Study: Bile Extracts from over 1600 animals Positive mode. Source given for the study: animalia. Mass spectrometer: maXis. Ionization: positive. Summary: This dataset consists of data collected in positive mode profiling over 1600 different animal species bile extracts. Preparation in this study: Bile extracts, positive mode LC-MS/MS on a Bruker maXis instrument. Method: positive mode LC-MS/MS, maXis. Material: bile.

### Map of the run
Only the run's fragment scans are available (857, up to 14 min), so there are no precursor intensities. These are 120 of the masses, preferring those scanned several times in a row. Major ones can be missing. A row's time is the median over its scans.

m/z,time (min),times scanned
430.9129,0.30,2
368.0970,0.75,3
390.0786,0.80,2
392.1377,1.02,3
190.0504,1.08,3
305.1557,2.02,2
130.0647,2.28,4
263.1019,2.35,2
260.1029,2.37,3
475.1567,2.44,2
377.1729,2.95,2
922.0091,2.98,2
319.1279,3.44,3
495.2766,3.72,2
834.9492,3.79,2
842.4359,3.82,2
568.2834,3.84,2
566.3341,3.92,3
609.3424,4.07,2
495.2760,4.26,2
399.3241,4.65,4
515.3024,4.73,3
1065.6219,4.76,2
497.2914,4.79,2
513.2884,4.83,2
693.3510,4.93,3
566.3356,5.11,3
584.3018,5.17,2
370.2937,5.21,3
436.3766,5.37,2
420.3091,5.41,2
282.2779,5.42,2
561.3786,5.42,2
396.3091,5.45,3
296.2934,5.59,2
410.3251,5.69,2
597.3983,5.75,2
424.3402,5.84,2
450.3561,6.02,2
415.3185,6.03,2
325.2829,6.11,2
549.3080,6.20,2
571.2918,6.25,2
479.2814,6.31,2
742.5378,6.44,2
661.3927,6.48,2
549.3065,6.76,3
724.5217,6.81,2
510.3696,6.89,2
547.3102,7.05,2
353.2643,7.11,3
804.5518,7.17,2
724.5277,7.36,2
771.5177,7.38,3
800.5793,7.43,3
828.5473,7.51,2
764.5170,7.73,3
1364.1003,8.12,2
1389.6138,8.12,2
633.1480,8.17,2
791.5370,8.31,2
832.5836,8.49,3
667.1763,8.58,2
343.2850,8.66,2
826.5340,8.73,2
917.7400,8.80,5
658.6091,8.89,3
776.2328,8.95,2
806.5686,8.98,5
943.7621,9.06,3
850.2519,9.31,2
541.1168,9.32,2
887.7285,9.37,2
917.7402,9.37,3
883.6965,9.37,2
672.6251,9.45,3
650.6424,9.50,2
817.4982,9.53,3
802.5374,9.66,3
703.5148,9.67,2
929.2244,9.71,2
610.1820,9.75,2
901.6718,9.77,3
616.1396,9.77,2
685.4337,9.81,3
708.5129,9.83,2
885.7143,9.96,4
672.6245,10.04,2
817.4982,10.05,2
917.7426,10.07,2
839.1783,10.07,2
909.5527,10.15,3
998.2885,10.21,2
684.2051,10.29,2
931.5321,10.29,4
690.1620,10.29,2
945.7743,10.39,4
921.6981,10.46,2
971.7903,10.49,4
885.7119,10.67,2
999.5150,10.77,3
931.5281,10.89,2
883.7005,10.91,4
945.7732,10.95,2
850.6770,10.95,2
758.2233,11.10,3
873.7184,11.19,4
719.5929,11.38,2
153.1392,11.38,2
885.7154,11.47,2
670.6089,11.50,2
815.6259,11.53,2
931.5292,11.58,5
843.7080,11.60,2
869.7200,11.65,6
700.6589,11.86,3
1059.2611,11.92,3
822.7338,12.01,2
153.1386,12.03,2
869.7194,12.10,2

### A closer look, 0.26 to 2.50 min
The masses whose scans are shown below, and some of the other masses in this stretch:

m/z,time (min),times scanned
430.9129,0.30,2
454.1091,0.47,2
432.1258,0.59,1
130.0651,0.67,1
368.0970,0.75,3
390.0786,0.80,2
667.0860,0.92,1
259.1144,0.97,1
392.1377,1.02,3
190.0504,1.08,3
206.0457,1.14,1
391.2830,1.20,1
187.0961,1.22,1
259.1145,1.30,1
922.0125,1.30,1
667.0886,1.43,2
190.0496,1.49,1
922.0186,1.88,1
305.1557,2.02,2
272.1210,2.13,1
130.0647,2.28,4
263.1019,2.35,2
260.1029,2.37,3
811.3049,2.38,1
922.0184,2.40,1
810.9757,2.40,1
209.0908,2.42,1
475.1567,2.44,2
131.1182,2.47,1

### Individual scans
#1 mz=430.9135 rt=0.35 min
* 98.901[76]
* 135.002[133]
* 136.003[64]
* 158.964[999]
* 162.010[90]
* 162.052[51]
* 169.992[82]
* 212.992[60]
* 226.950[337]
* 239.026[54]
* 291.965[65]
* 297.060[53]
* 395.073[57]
Reads as salt cluster ion.

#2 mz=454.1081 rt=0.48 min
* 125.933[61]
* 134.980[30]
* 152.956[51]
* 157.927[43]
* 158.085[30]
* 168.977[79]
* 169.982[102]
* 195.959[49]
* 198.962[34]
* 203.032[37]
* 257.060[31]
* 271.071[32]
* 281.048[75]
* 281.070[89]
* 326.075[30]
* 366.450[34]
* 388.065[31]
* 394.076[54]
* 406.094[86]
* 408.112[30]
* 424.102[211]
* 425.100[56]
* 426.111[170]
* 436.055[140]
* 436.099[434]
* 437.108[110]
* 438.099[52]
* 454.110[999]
Precursor loses H2O to 436.099, CO to 426.111.

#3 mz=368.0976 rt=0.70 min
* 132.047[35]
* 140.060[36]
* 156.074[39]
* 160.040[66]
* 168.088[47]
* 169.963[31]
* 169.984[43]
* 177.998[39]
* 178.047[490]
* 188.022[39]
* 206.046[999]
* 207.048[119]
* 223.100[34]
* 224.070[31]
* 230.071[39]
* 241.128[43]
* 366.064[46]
C16H18NO9+; most likely C16H17NO9 as [M+H]+. No structure assigned.
Peak assignments:
206.046 = C10H8NO4+ loss of C6H10O5
160.040 = C9H6NO2+
Candidates for C16H17NO9 [M+H]+, with the chance of each:
Xanthurenate-8-O-glucoside, O=C(O)c1cc(O)c2cccc(OC3OC(CO)C(O)C(O)C3O)c2n1 0.14
something else 0.86

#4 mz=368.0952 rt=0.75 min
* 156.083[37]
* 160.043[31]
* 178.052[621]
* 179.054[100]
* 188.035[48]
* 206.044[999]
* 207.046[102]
C16H18NO9+; most likely C16H17NO9 as [M+H]+. No structure assigned. This scan alone may not settle the call.
Peak assignments:
206.044 = C10H8NO4+ loss of C6H10O5
188.035 = C10H6NO3+ loss of C6H12O6
Candidates for C16H17NO9 [M+H]+, with the chance of each:
Xanthurenate-8-O-glucoside, O=C(O)c1cc(O)c2cccc(OC3OC(CO)C(O)C(O)C3O)c2n1 0.13
something else 0.87

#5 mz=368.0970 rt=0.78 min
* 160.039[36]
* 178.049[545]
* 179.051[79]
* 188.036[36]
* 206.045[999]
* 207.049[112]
C16H18NO9+; most likely C16H17NO9 as [M+H]+. No structure assigned.
Peak assignments:
206.045 = C10H8NO4+ loss of C6H10O5
178.049 = C9H8NO3+ loss of C7H10O6
Candidates for C16H17NO9 [M+H]+, with the chance of each:
Xanthurenate-8-O-glucoside, O=C(O)c1cc(O)c2cccc(OC3OC(CO)C(O)C(O)C3O)c2n1 0.19
O=C(O)c1cc(OC2OC(CO)C(O)C(O)C2O)c2cccc(O)c2n1 0.03
something else 0.78

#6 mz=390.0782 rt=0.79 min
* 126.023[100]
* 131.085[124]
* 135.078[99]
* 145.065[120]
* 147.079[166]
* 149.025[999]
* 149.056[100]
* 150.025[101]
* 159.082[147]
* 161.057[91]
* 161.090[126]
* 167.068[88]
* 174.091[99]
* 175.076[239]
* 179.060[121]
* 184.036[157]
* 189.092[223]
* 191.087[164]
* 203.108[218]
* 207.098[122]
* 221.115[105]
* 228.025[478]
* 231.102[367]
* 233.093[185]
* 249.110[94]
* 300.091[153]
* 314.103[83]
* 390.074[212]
Comes out with scan 3, and together they fit one molecule, C16H17NO9, as [M+H]+ there and [M+Na]+ here. So this ion is probably C16H17NNaO9+.
Peak assignments:
249.110 = C14H17O4+ loss of C2NNaO5
231.102 = C14H15O3+ loss of C2H2NNaO6
228.025 = C10H7NNaO4+ loss of C6H10O5
221.115 = C13H17O3+ loss of C3NNaO6
203.108 = C13H15O2+ loss of C3H2NNaO7
189.092 = C12H13O2+
184.036 = C9H7NNaO2+
175.076 = C11H11O2+
174.091 = C11H12NO+
167.068 = C7H12NaO3+
161.057 = C8H10NaO2+
149.056 = C7H10NaO2+
145.065 = C10H9O+
135.078 = C7H12NaO+
131.085 = C10H11+

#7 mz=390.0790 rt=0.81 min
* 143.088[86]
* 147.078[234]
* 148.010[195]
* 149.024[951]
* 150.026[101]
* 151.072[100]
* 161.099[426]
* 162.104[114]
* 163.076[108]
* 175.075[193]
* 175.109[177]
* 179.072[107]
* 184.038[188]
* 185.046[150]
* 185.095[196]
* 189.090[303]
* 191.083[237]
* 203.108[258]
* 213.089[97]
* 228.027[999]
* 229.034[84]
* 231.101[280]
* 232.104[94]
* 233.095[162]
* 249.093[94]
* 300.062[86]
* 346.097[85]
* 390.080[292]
Appears at about the same time as scan 3, and together they fit one molecule, C16H17NO9, as [M+H]+ there and [M+Na]+ here. Going by this scan only: Precursor loses C6H10O5 to 228.027. Tentative formulas, best first: C16H16ClF3N3O3+, score 0.13.

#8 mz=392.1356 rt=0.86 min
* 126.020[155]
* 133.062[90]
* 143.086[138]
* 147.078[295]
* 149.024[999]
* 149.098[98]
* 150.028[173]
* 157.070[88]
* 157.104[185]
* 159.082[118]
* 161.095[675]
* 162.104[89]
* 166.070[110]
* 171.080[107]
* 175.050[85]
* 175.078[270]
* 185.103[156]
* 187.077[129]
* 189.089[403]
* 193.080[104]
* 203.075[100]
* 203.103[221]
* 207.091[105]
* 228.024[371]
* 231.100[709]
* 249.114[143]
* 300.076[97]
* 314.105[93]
Fragments with one fitting formula: 143.086 C11H11+.

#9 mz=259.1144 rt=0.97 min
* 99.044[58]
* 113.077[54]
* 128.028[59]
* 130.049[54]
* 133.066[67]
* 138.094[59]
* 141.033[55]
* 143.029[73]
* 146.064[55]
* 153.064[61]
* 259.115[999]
Best ion formula, uncertain: C11H16N4NaO2+. Another ion of the same compound would help confirm this.

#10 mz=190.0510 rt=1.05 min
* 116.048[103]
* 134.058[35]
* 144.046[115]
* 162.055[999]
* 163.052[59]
[M+H]+ of C10H7NO3, probably Kynurenic acid, O=C(O)c1cc(=O)c2ccccc2[nH]1.
Peak assignments:
162.055 = C9H8NO2+ loss of CO
144.046 = C9H6NO+ loss of CH2O2
116.048 = C8H6N+ loss of C2H2O3
Candidates for C10H7NO3 [M+H]+, with the chance of each:
Kynurenic acid, O=C(O)c1cc(=O)c2ccccc2[nH]1 0.80
8-hydroxy-2-quinolinecarboxylic acid, O=C(O)c1ccc2cccc(O)c2n1 0.05
something else 0.15

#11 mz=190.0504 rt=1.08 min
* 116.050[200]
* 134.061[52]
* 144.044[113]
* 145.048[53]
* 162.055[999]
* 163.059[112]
[M+H]+ of C10H7NO3, probably Kynurenic acid, O=C(O)c1cc(=O)c2ccccc2[nH]1.
Peak assignments:
162.055 = C9H8NO2+ loss of CO
144.044 = C9H6NO+ loss of CH2O2
134.061 = C8H8NO+ loss of C2O2
116.050 = C8H6N+ loss of C2H2O3
Candidates for C10H7NO3 [M+H]+, with the chance of each:
Kynurenic acid, O=C(O)c1cc(=O)c2ccccc2[nH]1 0.80
8-hydroxy-2-quinolinecarboxylic acid, O=C(O)c1ccc2cccc(O)c2n1 0.05
something else 0.15

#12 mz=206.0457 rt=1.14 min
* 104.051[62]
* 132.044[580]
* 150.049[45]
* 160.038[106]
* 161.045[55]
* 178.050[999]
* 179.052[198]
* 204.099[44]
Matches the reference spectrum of xanthurenic acid. Formula C10H7NO4, ion [M+H]+, structure O=C(O)c1cc(=O)c2cccc(O)c2[nH]1.
Peak assignments:
178.050 = C9H8NO3+ loss of CO
160.038 = C9H6NO2+ loss of CH2O2
132.044 = C8H6NO+ loss of C2H2O3
104.051 = C7H6N+ loss of C3H2O4

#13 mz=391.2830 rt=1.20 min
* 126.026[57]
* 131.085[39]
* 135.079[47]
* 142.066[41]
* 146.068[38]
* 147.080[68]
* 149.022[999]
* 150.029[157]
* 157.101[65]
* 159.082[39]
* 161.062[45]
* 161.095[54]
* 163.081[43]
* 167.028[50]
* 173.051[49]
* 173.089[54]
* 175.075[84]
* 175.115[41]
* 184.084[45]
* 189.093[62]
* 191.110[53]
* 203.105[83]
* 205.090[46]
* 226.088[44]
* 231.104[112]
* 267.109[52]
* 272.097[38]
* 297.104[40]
C24H39O4+; most likely C24H38O4 as [M+H]+. No structure assigned.
Peak assignments:
203.105 = C13H15O2+ loss of C11H24O2
175.075 = C11H11O2+
161.095 = C11H13O+
157.101 = C12H13+
149.022 = C8H5O3+
147.080 = C10H11O+
135.079 = C9H11O+

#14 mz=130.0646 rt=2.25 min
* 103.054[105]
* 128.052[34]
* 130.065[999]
Composition C9H8N+; not identified further.
Peak assignments:
130.065 = C9H8N+ (precursor)
103.054 = C8H7+ loss of HCN

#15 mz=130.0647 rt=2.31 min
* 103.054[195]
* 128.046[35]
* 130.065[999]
Composition C9H8N+; not identified further.
Peak assignments:
130.065 = C9H8N+ (precursor)
103.054 = C8H7+ loss of HCN

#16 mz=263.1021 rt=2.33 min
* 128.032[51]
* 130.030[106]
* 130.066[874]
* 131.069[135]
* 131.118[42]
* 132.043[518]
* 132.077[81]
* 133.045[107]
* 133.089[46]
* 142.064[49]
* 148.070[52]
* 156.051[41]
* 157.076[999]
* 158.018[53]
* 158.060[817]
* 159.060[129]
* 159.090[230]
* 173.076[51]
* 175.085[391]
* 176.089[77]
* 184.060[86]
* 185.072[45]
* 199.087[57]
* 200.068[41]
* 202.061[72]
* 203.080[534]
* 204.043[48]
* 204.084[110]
C13H15N2O4+; most likely C13H14N2O4 as [M+H]+. No structure assigned.
Peak assignments:
203.080 = C11H11N2O2+ loss of C2H4O2
199.087 = C12H11N2O+ loss of CH2O2 + H2O
185.072 = C11H9N2O+ loss of C2H6O3
184.060 = C8H10NO4+ loss of C5H5N
175.085 = C10H11N2O+ loss of C3H4O3
159.090 = C10H11N2+ loss of C3H4O4
158.060 = C10H8NO+ loss of C3H7NO3
157.076 = C10H9N2+ loss of C3H6O4
142.064 = C10H8N+ loss of C3H7NO4
132.043 = C8H6NO+ loss of C5H9NO3
130.066 = C9H8N+ loss of C4H7NO4
Candidates for C13H14N2O4 [M+H]+, with the chance of each:
CC(=O)N1C(C(=O)O)CC2(O)c3ccccc3NC12 0.33
2-acetamido-3-(2-oxo-1,3-dihydroindol-3-yl)propanoic acid, CC(=O)NC(CC1C(=O)Nc2ccccc21)C(=O)O 0.03
CC(=O)N1c2ccccc2C2(O)CC(C(=O)O)NC12 (in silico) 0.03
something else 0.61

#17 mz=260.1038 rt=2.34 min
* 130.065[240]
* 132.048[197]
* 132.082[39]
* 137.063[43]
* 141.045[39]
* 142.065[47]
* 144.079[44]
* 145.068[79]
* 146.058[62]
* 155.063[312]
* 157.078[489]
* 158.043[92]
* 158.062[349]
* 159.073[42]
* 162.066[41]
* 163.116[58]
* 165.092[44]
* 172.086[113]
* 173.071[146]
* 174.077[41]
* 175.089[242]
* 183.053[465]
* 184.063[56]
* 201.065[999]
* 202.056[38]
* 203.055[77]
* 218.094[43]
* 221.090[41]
C13H14N3O3+; most likely C13H13N3O3 as [M+H]+. No structure assigned. This scan alone may not settle the call.
Peak assignments:
221.090 = C11H13N2O3+ loss of C2HN
201.065 = C11H9N2O2+ loss of C2H5NO
183.053 = C11H7N2O+ loss of C2H7NO2
173.071 = C10H9N2O+ loss of C3H5NO2
172.086 = C10H10N3+ loss of C3H4O3
165.092 = C10H13O2+ loss of C3HN3O
162.066 = C8H8N3O+ loss of C5H6O2
144.079 = C10H10N+ loss of C3H4N2O3
142.065 = C10H8N+ loss of C3H6N2O3
130.065 = C9H8N+ loss of C4H6N2O3
Candidates for C13H13N3O3 [M+H]+, with the chance of each:
2-acetamido-3-quinoxalin-2-ylpropanoic acid, CC(=O)NC(Cc1cnc2ccccc2n1)C(=O)O 0.08
CC(=O)NC(Cc1ncnc2ccccc12)C(=O)O (in silico) 0.04
something else 0.88

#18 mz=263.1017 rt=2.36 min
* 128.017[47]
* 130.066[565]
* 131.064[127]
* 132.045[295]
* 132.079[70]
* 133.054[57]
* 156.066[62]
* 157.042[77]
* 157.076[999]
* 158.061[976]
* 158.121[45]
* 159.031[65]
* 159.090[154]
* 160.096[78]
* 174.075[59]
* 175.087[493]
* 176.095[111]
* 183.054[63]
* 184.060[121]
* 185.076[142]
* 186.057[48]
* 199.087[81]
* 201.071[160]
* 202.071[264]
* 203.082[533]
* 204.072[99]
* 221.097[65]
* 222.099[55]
C13H15N2O4+; most likely C13H14N2O4 as [M+H]+. No structure assigned.
Peak assignments:
203.082 = C11H11N2O2+ loss of C2H4O2
199.087 = C12H11N2O+ loss of CH2O2 + H2O
184.060 = C8H10NO4+ loss of C5H5N
183.054 = C11H7N2O+
175.087 = C10H11N2O+ loss of C3H4O3
174.075 = C7H12NO4+ loss of C6H3N
158.061 = C10H8NO+ loss of C3H7NO3
157.076 = C10H9N2+ loss of C3H6O4
156.066 = C7H10NO3+ loss of C6H5NO
132.079 = C9H10N+ loss of C4H5NO4
132.045 = C8H6NO+ loss of C5H9NO3
130.066 = C9H8N+ loss of C4H7NO4
Candidates for C13H14N2O4 [M+H]+, with the chance of each:
CC(=O)N1C(C(=O)O)CC2(O)c3ccccc3NC12 0.33
2-acetamido-3-(2-oxo-1,3-dihydroindol-3-yl)propanoic acid, CC(=O)NC(CC1C(=O)Nc2ccccc21)C(=O)O 0.03
CC(=O)N1c2ccccc2C2(O)CC(C(=O)O)NC12 (in silico) 0.03
something else 0.61

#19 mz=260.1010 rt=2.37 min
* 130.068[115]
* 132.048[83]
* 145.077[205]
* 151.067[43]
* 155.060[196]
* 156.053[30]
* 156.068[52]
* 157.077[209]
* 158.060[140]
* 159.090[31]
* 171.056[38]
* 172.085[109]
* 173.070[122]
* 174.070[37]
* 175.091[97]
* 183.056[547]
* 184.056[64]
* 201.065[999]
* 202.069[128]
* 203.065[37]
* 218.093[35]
C13H14N3O3+; most likely C13H13N3O3 as [M+H]+. No structure assigned. Likely class: Carboxylic acids and derivatives.
Peak assignments:
201.065 = C11H9N2O2+ loss of C2H5NO
183.056 = C11H7N2O+ loss of C2H7NO2
173.070 = C10H9N2O+ loss of C3H5NO2
158.060 = C10H8NO+ loss of C3H6N2O2
157.077 = C10H9N2+ loss of C3H5NO3
155.060 = C10H7N2+ loss of C3H7NO3
Candidates for C13H13N3O3 [M+H]+, with the chance of each:
2-acetamido-3-quinoxalin-2-ylpropanoic acid, CC(=O)NC(Cc1cnc2ccccc2n1)C(=O)O 0.09
CC(=O)NC(Cc1ncnc2ccccc12)C(=O)O (in silico) 0.04
something else 0.87

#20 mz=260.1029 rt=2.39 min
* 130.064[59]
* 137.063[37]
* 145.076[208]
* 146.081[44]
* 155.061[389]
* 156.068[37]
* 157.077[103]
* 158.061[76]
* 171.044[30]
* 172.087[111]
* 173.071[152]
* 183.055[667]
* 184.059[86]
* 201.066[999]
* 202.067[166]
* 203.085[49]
C13H14N3O3+; most likely C13H13N3O3 as [M+H]+. No structure assigned.
Peak assignments:
201.066 = C11H9N2O2+ loss of C2H5NO
183.055 = C11H7N2O+ loss of C2H7NO2
173.071 = C10H9N2O+ loss of C3H5NO2
172.087 = C10H10N3+ loss of C3H4O3
158.061 = C10H8NO+ loss of C3H6N2O2
157.077 = C10H9N2+ loss of C3H5NO3
155.061 = C10H7N2+ loss of C3H7NO3
145.076 = C9H9N2+ loss of C4H5NO3
130.064 = C9H8N+ loss of C4H6N2O3
Candidates for C13H13N3O3 [M+H]+, with the chance of each:
2-acetamido-3-quinoxalin-2-ylpropanoic acid, CC(=O)NC(Cc1cnc2ccccc2n1)C(=O)O 0.09
CC(=O)NC(Cc1ncnc2ccccc12)C(=O)O (in silico) 0.04
something else 0.87

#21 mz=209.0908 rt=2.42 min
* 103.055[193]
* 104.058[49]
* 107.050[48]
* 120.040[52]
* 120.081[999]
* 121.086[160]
C10H13N2O3+; most likely C10H12N2O3 as [M+H]+. No structure assigned.
Peak assignments:
120.081 = C8H10N+ loss of C2H3NO3
107.050 = C7H7O+ loss of C3H6N2O2
103.055 = C8H7+ loss of C2H6N2O3
Candidates for C10H12N2O3 [M+H]+, with the chance of each:
N-carbamoylphenylalanine, NC(=O)NC(Cc1ccccc1)C(=O)O 0.46
something else 0.54

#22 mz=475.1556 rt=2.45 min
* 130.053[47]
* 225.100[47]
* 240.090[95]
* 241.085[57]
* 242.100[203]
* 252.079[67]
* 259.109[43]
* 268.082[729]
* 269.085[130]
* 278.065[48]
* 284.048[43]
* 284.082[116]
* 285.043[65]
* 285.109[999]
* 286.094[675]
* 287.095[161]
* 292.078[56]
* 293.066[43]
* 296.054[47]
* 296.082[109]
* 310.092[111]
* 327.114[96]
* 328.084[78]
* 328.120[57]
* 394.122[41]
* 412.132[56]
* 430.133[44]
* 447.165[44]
Best ion formula, uncertain: C22H28NaO10+. Another ion of the same compound would help confirm this.

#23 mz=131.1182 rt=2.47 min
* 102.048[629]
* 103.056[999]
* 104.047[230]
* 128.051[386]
Best ion formula, uncertain: C6H15N2O+.

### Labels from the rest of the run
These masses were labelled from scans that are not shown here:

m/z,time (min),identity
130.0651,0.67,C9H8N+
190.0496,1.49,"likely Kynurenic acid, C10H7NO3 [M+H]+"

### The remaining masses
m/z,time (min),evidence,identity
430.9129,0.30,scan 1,probably a salt cluster ion
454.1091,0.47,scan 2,unassigned
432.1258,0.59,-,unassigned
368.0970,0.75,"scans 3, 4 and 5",probably C16H17NO9 [M+H]+
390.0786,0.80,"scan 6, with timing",probably [M+Na]+ of the molecule that gives 368.0970 (C16H17NO9)
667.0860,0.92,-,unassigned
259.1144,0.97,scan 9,tentatively C11H16N4NaO2+
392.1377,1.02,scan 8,unassigned
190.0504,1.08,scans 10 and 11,"likely Kynurenic acid, C10H7NO3 [M+H]+"
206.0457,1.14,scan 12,"putatively xanthurenic acid, C10H7NO4 [M+H]+"
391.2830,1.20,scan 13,probably C24H38O4 [M+H]+
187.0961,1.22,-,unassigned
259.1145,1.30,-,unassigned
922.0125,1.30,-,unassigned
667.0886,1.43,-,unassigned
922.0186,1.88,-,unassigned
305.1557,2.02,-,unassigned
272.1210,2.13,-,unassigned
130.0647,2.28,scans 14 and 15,C9H8N+
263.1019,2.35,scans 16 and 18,probably C13H14N2O4 [M+H]+
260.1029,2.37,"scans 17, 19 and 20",probably C13H13N3O3 [M+H]+
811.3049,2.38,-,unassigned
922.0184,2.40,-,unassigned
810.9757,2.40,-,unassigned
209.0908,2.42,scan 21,probably C10H12N2O3 [M+H]+
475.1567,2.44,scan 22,tentatively C22H28NaO10+
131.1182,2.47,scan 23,tentatively C6H15N2O+

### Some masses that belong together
- At 0.75 min, 2 masses probably come from one molecule, C16H17NO9: 368.0970 [M+H]+ and 390.0786 [M+Na]+.